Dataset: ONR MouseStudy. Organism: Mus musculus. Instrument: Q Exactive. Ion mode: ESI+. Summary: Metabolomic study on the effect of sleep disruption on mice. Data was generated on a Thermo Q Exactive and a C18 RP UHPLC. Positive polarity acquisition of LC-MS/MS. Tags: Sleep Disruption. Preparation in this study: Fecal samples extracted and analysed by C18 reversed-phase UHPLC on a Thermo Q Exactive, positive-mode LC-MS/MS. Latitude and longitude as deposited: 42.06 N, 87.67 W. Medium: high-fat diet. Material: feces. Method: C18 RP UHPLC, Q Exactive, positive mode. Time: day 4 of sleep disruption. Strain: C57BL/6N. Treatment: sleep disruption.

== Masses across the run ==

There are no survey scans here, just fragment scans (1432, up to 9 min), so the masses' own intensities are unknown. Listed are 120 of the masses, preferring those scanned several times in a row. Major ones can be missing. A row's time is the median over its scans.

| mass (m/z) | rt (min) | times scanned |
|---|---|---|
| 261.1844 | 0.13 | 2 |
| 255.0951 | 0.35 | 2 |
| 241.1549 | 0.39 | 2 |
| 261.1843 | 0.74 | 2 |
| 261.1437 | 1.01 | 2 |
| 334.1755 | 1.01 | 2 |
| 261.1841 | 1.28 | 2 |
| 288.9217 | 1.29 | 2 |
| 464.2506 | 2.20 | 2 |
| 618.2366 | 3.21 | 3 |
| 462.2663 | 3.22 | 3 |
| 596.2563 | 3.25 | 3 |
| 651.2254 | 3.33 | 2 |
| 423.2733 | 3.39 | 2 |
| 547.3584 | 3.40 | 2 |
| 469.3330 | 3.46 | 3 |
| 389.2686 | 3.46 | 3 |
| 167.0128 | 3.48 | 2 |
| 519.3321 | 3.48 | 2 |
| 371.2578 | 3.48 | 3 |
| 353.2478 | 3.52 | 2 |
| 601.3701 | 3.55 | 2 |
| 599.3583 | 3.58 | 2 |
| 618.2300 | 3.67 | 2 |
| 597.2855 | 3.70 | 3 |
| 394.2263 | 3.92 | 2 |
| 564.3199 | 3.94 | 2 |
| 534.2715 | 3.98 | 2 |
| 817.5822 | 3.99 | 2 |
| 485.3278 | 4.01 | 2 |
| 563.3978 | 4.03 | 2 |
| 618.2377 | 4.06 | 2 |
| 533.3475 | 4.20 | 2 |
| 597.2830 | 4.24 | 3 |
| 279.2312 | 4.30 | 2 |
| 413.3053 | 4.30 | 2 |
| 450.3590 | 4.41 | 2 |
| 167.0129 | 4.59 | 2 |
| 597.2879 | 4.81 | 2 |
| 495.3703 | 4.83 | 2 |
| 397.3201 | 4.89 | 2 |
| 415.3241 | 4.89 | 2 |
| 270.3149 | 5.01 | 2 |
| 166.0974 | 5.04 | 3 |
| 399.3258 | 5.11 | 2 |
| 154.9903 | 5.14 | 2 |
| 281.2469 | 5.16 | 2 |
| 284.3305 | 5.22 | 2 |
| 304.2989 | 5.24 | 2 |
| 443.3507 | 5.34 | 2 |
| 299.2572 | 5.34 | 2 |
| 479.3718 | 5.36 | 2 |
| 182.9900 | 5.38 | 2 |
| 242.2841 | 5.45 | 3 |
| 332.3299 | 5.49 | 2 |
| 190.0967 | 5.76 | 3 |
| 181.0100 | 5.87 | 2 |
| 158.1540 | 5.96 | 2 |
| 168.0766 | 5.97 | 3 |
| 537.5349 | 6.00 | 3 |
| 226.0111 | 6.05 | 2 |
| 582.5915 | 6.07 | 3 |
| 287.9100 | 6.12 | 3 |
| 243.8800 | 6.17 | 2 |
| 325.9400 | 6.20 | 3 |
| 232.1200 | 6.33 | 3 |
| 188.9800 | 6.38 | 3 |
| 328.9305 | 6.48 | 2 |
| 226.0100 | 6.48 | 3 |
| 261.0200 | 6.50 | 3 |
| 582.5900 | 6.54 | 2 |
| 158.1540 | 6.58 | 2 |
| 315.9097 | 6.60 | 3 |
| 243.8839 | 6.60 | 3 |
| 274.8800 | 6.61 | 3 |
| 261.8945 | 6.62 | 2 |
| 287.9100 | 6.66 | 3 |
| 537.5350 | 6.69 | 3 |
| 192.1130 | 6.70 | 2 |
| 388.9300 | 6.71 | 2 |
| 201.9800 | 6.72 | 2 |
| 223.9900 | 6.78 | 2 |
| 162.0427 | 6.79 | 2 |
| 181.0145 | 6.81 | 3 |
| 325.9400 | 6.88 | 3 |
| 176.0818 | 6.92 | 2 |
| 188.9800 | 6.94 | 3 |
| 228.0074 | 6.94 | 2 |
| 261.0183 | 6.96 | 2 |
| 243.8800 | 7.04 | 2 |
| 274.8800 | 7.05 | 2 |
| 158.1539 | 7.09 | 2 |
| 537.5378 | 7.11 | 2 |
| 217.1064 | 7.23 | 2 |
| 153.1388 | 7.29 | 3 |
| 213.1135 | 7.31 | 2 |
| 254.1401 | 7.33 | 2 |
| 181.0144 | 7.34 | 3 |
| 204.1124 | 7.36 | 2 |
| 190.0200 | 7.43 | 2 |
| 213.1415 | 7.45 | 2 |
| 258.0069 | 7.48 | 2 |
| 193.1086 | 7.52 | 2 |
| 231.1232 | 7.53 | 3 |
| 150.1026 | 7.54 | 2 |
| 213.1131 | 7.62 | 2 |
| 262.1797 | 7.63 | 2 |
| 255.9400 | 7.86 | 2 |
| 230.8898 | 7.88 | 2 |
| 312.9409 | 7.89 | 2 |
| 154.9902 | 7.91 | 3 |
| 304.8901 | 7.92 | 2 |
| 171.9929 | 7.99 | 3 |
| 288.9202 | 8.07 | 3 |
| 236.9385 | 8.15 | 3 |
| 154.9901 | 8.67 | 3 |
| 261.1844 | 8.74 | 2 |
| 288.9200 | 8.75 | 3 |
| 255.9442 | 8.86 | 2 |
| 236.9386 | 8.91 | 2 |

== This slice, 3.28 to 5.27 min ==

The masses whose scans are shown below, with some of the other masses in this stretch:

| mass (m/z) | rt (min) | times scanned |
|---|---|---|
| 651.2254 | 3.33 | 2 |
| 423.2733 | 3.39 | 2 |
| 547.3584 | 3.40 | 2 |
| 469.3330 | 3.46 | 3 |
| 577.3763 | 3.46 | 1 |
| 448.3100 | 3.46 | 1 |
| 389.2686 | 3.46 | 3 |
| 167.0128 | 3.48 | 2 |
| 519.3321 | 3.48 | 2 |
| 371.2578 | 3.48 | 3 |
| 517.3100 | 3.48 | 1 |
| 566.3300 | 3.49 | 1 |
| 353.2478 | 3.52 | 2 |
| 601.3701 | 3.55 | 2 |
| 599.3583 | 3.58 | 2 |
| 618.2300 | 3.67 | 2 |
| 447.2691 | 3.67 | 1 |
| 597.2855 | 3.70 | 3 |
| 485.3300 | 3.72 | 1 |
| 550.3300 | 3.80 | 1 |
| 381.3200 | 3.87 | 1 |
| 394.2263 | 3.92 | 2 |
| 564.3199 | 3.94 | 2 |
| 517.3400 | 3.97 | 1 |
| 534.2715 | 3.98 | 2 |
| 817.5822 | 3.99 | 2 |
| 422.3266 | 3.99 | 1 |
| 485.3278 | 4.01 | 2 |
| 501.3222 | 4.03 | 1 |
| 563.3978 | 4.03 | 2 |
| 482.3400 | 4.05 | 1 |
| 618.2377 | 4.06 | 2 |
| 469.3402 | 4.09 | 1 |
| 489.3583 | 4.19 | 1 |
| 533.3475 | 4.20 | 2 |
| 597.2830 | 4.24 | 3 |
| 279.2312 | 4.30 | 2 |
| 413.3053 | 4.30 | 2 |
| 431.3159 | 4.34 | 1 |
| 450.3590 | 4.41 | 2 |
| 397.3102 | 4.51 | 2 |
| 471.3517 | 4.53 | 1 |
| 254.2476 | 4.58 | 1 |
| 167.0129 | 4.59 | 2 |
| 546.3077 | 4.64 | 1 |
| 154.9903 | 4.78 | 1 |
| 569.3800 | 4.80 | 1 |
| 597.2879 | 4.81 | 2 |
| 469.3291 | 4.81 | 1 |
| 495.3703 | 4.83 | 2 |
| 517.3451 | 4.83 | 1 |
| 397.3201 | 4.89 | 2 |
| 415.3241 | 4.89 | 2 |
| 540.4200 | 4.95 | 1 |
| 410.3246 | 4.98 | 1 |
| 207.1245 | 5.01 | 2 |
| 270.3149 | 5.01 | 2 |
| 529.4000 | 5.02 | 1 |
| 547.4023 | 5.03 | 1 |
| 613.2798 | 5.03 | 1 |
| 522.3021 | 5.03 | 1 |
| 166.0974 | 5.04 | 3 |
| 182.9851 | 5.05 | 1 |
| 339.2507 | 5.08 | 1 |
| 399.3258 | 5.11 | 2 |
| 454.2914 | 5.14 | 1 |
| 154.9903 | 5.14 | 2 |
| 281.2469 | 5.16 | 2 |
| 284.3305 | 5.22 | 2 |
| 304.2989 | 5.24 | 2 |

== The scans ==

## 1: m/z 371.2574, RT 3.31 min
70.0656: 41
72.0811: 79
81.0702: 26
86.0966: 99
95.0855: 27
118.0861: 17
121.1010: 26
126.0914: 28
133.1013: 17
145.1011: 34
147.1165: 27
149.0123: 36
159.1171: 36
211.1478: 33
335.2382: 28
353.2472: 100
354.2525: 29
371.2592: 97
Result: Candidate ion formulas, none certain: C18H36N4O2P+, score 0.40. Precursor loses H2O to 353.2472, 2 H2O to 335.2382. Fragments with one fitting formula: 159.1171 C12H15+, 147.1165 C11H15+, 145.1011 C11H13+, 133.1013 C10H13+, 121.1010 C9H13+, 118.0861 C5H12NO2+, 95.0855 C7H11+, 86.0966 C5H12N+, 81.0702 C6H9+, 72.0811 C4H10N+, 70.0656 C4H8N+. Commonly read as 86.0966 (leucine or isoleucine immonium), 70.0656 (proline immonium), though other structures fit.

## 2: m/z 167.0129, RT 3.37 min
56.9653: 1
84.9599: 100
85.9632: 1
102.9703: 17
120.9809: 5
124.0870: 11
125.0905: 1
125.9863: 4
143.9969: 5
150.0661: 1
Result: Likely inorganic or metal-containing ion. (p = 0.80)

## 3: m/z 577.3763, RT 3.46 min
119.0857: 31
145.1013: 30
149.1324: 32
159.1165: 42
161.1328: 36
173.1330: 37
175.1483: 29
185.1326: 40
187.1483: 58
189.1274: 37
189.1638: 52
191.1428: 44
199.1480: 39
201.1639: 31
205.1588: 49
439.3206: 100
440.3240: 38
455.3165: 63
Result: Candidate ion formulas, none certain: C33H53O8+, score 0.22. Fragments with one fitting formula: 173.1330 C13H17+, 161.1328 C12H17+, 159.1165 C12H15+, 149.1324 C11H17+, 145.1013 C11H13+, 119.0857 C9H11+.

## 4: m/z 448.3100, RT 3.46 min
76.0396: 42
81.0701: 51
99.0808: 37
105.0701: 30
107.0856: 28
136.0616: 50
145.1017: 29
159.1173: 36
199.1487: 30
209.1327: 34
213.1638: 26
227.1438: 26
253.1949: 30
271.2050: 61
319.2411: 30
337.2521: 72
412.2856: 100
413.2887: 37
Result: Fragments with one fitting formula: 159.1173 C12H15+, 145.1017 C11H13+, 107.0856 C8H11+, 105.0701 C8H9+, 81.0701 C6H9+, 76.0396 C2H6NO2+.

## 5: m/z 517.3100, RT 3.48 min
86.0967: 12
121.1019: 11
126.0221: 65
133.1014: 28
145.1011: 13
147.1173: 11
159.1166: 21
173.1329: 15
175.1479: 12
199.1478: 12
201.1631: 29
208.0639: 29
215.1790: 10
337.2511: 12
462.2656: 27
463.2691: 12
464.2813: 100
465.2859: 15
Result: Fragments with one fitting formula: 173.1329 C13H17+, 159.1166 C12H15+, 147.1173 C11H15+, 145.1011 C11H13+, 133.1014 C10H13+, 121.1019 C9H13+, 86.0967 C5H12N+.

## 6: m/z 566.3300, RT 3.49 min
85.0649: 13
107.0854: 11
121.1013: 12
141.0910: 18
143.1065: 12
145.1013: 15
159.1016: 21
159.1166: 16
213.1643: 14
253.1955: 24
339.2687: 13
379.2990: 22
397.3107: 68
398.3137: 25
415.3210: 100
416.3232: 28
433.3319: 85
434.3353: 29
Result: Fragments with one fitting formula: 159.1166 C12H15+, 145.1013 C11H13+, 121.1013 C9H13+, 107.0854 C8H11+.

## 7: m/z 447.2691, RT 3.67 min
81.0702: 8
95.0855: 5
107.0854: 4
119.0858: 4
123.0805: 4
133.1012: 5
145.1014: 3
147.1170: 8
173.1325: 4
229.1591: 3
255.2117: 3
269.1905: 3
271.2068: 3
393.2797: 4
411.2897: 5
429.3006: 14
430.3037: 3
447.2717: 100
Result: Fragments with one fitting formula: 173.1325 C13H17+, 147.1170 C11H15+, 145.1014 C11H13+, 133.1012 C10H13+, 119.0858 C9H11+, 107.0854 C8H11+, 95.0855 C7H11+, 81.0702 C6H9+.

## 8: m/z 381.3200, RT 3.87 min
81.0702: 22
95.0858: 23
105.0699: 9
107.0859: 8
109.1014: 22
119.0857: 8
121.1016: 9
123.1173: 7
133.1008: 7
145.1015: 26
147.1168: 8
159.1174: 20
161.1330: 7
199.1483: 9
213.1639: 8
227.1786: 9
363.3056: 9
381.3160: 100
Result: Candidate ion formulas, none certain: C21H41N4O2+, score 0.41. Fragments with one fitting formula: 161.1330 C12H17+, 159.1174 C12H15+, 147.1168 C11H15+, 145.1015 C11H13+, 133.1008 C10H13+, 123.1173 C9H15+, 121.1016 C9H13+, 119.0857 C9H11+, 109.1014 C8H13+, 107.0859 C8H11+, 105.0699 C8H9+, 95.0858 C7H11+, 81.0702 C6H9+.

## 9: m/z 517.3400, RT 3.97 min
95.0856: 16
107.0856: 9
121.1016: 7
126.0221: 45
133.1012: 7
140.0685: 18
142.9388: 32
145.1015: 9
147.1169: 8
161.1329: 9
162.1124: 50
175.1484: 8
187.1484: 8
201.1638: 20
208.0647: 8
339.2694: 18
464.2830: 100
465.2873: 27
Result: Fragments with one fitting formula: 161.1329 C12H17+, 147.1169 C11H15+, 145.1015 C11H13+, 133.1012 C10H13+, 121.1016 C9H13+, 107.0856 C8H11+, 95.0856 C7H11+.

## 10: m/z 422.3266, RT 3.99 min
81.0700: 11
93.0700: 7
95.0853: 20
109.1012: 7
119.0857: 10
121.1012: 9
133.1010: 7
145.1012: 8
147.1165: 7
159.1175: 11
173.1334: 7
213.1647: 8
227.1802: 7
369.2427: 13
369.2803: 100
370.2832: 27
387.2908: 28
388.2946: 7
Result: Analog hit: ChenoDeoxyCholic acid | CC(CCC(=O)O)C1CCC2C3C(O)CC4CC(O)CCC4(C)C3CCC12C | [M+NH4]+ | delta +12.0000 | +C. Ion C25H44NO4+, neutral C25H40O4. The link is tentative.
Assigned peaks:
387.2908 = C25H39O3+
369.2803 = C25H37O2+
227.1802 = C17H23+
213.1647 = C16H21+
173.1334 = C13H17+
159.1175 = C12H15+
147.1165 = C11H15+
145.1012 = C11H13+
133.1010 = C10H13+
121.1012 = C9H13+
119.0857 = C9H11+
109.1012 = C8H13+
95.0853 = C7H11+
93.0700 = C7H9+
81.0700 = C6H9+

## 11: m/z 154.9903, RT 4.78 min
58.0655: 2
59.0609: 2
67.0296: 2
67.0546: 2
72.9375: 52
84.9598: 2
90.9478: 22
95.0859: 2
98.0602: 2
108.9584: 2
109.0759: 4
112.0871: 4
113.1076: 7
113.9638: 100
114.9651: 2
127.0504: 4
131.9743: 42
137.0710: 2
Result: Likely inorganic or metal-containing ion. (p = 0.80)

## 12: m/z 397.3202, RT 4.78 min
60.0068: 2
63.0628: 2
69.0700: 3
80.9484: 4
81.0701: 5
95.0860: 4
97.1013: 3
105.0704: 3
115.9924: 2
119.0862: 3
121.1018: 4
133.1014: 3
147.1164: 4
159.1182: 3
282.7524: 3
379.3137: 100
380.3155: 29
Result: Candidate ion formulas, none certain: C26H41N2O+, score 0.53. If right, neutral C26H40N2O, [M+H]+. Assuming C26H41N2O+: fragments: 379.3137 C26H39N2+, 95.0860 C7H11+, 81.0701 C6H9+.

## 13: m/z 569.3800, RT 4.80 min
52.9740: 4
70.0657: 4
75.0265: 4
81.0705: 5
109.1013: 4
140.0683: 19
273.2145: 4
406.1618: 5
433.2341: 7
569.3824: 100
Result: Fragments with one fitting formula: 109.1013 C8H13+, 81.0705 C6H9+, 70.0657 C4H8N+. Commonly read as 70.0657 (proline immonium), though other structures fit.

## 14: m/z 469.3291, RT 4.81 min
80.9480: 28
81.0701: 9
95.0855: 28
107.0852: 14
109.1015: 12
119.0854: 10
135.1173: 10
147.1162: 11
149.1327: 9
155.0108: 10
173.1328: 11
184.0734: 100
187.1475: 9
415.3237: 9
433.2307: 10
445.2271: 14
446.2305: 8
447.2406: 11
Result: Candidate ion formulas, none certain: C30H45O4+, score 0.10. Fragments with one fitting formula: 173.1328 C13H17+, 149.1327 C11H17+, 135.1173 C10H15+, 119.0854 C9H11+, 109.1015 C8H13+, 107.0852 C8H11+, 95.0855 C7H11+, 81.0701 C6H9+.

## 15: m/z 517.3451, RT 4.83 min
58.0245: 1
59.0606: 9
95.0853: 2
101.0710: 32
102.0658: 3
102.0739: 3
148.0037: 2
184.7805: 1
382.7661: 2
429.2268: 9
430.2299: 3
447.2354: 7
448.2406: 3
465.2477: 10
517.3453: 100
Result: Fragments with one fitting formula: 102.0658 C3H8N3O+, 101.0710 C4H9N2O+, 95.0853 C7H11+, 59.0606 C2H7N2+.

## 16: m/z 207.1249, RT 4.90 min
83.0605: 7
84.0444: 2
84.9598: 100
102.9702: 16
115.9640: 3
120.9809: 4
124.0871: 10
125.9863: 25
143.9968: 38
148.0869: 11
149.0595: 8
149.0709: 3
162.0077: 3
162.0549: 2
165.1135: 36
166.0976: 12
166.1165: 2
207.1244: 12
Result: Tentative composition C10H15N4O+. This scan alone may not settle the call. Some main peaks are unassigned, so the spectrum may be mixed.

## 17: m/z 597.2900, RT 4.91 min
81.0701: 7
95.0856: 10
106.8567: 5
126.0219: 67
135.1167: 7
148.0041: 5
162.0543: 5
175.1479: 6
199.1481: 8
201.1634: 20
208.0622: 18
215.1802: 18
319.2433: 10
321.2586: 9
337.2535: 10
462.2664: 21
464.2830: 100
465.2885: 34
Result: Fragments with one fitting formula: 135.1167 C10H15+, 95.0856 C7H11+, 81.0701 C6H9+.

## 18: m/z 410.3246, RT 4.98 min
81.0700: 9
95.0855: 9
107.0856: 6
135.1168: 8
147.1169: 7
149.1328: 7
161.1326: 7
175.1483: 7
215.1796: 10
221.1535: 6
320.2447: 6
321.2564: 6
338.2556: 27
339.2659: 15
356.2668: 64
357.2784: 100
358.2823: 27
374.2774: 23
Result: [M+NH4]+ of C24H40O4; probably Deoxycholic acid, CC(CCC(=O)O)C1CCC2C3CCC4CC(O)CCC4(C)C3CC(O)C12C or a near isomer. Some main peaks are unassigned, so the spectrum may be mixed.

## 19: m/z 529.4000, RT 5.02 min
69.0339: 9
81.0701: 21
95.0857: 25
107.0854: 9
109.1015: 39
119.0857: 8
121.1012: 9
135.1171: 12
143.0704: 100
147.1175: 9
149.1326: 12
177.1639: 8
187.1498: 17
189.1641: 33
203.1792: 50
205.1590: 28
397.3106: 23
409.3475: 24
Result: Candidate ion formulas, none certain: C32H53N2O4+, score 0.35. Fragments with one fitting formula: 149.1326 C11H17+, 147.1175 C11H15+, 135.1171 C10H15+, 121.1012 C9H13+, 119.0857 C9H11+, 109.1015 C8H13+, 107.0854 C8H11+, 95.0857 C7H11+, 81.0701 C6H9+.

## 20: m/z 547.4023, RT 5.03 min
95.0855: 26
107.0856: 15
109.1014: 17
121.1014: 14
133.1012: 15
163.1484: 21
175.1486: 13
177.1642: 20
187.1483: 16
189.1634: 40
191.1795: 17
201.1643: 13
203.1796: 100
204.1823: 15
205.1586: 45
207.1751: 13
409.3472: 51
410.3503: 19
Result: Likely formula C33H54O6 ([M+H]+, ion C33H55O6+). (p = 0.78). Likely class: Prenol lipids. This scan alone may not settle the call.
Assigned peaks:
409.3472 = C29H45O+
207.1751 = C14H23O+
205.1586 = C14H21O+
203.1796 = C15H23+
201.1643 = C15H21+
191.1795 = C14H23+
189.1634 = C14H21+
187.1483 = C14H19+
177.1642 = C13H21+
175.1486 = C13H19+
163.1484 = C12H19+
133.1012 = C10H13+
121.1014 = C9H13+
109.1014 = C8H13+
107.0856 = C8H11+
95.0855 = C7H11+

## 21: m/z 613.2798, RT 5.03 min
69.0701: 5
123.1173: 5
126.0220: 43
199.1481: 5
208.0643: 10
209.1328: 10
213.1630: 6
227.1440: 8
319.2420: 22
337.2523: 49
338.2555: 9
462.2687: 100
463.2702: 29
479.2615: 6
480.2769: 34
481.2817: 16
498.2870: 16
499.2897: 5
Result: [M+NH4]+ of C26H45NO10S2; a weak lead is 3-Sulfocholyltaurine, CC(CCC(=O)NCCS(=O)(=O)O)C1CCC2C3C(O)CC4CC(OS(=O)(=O)O)CCC4(C)C3CC(O)C12C or something close to it. (p = 0.52). Likely class: Steroids and steroid derivatives.
Assigned peaks:
227.1440 = C16H19O+
213.1630 = C16H21+
208.0643 = C7H14NO4S+
199.1481 = C15H19+
126.0220 = C2H8NO3S+
123.1173 = C9H15+
69.0701 = C5H9+
Candidates for C26H45NO10S2 [M+NH4]+, with the chance of each:
3-Sulfocholyltaurine, CC(CCC(=O)NCCS(=O)(=O)O)C1CCC2C3C(O)CC4CC(OS(=O)(=O)O)CCC4(C)C3CC(O)C12C 0.28
CC(CCC(=O)NCCS(=O)(=O)O)C1CCC2C3C(OS(=O)(=O)O)CC4CC(O)CCC4(C)C3CC(O)C12C 0.14
CC(CCC(=O)NCCS(=O)(=O)O)C1CCC2C3C(O)CC4CC(O)CCC4(C)C3CC(OS(=O)(=O)O)C12C (in silico) 0.03
other 0.55

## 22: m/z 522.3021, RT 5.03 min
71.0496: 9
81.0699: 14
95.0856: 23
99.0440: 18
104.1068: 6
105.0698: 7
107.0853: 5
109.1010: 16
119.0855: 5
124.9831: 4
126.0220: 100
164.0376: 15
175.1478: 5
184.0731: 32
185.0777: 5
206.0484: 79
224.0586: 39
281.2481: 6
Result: Fragments with one fitting formula: 119.0855 C9H11+, 109.1010 C8H13+, 107.0853 C8H11+, 105.0698 C8H9+, 104.1068 C5H14NO+, 95.0856 C7H11+, 81.0699 C6H9+, 71.0496 C4H7O+.

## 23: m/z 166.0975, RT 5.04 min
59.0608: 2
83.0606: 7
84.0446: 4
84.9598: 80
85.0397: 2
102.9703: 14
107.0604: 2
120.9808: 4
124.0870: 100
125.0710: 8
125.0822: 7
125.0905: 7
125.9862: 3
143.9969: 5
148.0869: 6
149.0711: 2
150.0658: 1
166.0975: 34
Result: Tentative composition C8H12N3O+. (p = 0.68).
Assigned peaks:
166.0975 = C8H12N3O+ precursor
148.0869 = C8H10N3+
125.0710 = C6H9N2O+
124.0870 = C6H10N3+
83.0606 = C4H7N2+
Candidates for C8H11N3O [M+H]+, with the chance of each:
N-(4,6-dimethylpyrimidin-2-yl)acetamide, CC(=O)Nc1nc(C)cc(C)n1 0.04
1-(4,6-dimethyl-1,3,5-triazin-2-yl)propan-2-one, CC(=O)Cc1nc(C)nc(C)n1 0.03
N-(2,6-dimethylpyrimidin-4-yl)acetamide, CC(=O)Nc1cc(C)nc(C)n1 (in silico) 0.03
other 0.90

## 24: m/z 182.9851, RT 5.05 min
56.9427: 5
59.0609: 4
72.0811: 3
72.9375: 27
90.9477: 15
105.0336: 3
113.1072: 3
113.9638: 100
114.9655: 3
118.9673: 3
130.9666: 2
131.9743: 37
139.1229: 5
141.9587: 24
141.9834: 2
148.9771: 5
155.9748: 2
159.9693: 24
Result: Likely inorganic or metal-containing ion. (p = 0.80)

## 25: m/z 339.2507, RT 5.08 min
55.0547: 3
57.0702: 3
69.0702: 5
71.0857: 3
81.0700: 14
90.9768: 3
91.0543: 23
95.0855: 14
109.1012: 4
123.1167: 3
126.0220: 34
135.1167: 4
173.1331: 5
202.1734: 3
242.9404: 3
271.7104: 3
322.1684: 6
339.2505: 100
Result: Tentative composition C18H36NaO4+. (p = 0.79).
Assigned peaks:
339.2505 = C18H36NaO4+ precursor
173.1331 = C13H17+
135.1167 = C10H15+
123.1167 = C9H15+
109.1012 = C8H13+
95.0855 = C7H11+
91.0543 = C7H7+
81.0700 = C6H9+
71.0857 = C5H11+
69.0702 = C5H9+
57.0702 = C4H9+
55.0547 = C4H7+

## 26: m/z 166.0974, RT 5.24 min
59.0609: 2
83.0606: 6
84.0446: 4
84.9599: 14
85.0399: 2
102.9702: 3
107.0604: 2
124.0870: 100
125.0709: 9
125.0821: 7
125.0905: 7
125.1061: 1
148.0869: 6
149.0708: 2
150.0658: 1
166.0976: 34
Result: Likely formula C8H11N3O ([M+H]+, ion C8H12N3O+). (p = 0.86).
Assigned peaks:
166.0976 = C8H12N3O+ precursor
148.0869 = C8H10N3+
125.0709 = C6H9N2O+
124.0870 = C6H10N3+
84.0446 = C4H6NO+
83.0606 = C4H7N2+
Candidates for C8H11N3O [M+H]+, with the chance of each:
N-(2,4-diaminophenyl)acetamide, CC(=O)Nc1ccc(N)cc1N 0.08
CC(=O)Nc1cnc(C)nc1C (in silico) 0.05
N-(2,5-dimethylpyrimidin-4-yl)acetamide, CC(=O)Nc1nc(C)ncc1C (in silico) 0.03
other 0.84

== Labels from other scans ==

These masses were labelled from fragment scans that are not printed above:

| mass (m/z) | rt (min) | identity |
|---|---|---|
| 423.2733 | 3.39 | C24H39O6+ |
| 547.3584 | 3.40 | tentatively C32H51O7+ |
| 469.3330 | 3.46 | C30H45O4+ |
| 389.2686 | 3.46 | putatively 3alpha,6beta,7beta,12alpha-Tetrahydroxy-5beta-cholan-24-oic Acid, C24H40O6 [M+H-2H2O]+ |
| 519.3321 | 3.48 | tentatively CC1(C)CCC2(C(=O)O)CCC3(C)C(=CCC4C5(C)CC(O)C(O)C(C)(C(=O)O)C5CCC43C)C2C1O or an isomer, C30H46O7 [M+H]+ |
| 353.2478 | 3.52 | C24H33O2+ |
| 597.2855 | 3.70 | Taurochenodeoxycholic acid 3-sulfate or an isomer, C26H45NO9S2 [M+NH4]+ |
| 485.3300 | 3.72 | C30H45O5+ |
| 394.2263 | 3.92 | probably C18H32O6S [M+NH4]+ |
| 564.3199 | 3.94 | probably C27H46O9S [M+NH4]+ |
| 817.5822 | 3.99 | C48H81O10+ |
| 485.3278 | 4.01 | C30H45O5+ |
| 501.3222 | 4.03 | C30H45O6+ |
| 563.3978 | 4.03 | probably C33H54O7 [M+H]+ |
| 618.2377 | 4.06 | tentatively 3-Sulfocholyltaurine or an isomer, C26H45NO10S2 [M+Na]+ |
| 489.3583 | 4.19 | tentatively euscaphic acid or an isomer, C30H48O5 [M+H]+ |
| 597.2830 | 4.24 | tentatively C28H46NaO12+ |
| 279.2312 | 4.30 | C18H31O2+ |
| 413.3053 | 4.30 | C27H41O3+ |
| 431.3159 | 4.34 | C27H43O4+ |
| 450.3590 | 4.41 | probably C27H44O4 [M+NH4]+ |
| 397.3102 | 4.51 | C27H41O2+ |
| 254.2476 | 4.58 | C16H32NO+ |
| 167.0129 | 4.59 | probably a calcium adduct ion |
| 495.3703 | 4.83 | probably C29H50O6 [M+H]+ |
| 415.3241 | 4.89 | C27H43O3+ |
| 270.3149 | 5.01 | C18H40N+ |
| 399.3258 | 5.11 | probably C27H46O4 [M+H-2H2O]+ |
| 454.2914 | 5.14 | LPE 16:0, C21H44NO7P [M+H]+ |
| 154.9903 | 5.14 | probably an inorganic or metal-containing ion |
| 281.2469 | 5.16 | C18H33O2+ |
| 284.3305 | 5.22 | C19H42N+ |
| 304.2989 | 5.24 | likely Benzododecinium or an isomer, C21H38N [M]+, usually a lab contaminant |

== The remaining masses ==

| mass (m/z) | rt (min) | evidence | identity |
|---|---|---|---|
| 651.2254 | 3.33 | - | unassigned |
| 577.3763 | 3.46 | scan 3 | unassigned |
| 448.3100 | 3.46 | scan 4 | unassigned |
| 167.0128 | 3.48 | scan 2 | probably an inorganic or metal-containing ion |
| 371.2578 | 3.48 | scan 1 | unassigned |
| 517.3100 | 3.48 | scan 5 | unassigned |
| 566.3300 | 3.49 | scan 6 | unassigned |
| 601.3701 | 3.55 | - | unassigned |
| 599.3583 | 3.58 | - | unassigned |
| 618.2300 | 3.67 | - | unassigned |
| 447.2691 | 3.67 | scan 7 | unassigned |
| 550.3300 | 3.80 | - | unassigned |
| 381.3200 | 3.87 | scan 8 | unassigned |
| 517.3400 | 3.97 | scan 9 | unassigned |
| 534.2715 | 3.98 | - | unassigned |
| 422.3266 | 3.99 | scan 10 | probably C25H40O4 [M+NH4]+ |
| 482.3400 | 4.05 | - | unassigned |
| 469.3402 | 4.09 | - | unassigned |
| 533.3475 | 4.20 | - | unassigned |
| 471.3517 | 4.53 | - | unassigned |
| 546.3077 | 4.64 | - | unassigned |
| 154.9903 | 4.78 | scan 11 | probably an inorganic or metal-containing ion |
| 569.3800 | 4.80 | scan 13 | unassigned |
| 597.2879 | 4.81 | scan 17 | unassigned |
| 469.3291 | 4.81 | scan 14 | unassigned |
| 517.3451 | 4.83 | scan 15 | unassigned |
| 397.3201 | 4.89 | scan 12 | unassigned |
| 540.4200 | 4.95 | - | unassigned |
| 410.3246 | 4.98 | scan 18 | likely Deoxycholic acid or an isomer, C24H40O4 [M+NH4]+ (the spectrum may be mixed) |
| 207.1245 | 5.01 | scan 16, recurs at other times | tentatively C10H15N4O+ (the spectrum may be mixed) (perhaps background, or a peak's tail) |
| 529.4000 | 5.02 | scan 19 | unassigned |
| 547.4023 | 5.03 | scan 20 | probably C33H54O6 [M+H]+ |
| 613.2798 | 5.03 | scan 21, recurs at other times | tentatively 3-Sulfocholyltaurine or an isomer, C26H45NO10S2 [M+NH4]+ (perhaps background, or a peak's tail) |
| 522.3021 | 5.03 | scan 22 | unassigned |
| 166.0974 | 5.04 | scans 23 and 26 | probably C8H11N3O [M+H]+ |
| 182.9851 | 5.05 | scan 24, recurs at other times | probably an inorganic or metal-containing ion (perhaps background, or a peak's tail) |
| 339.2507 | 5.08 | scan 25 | tentatively C18H36NaO4+ |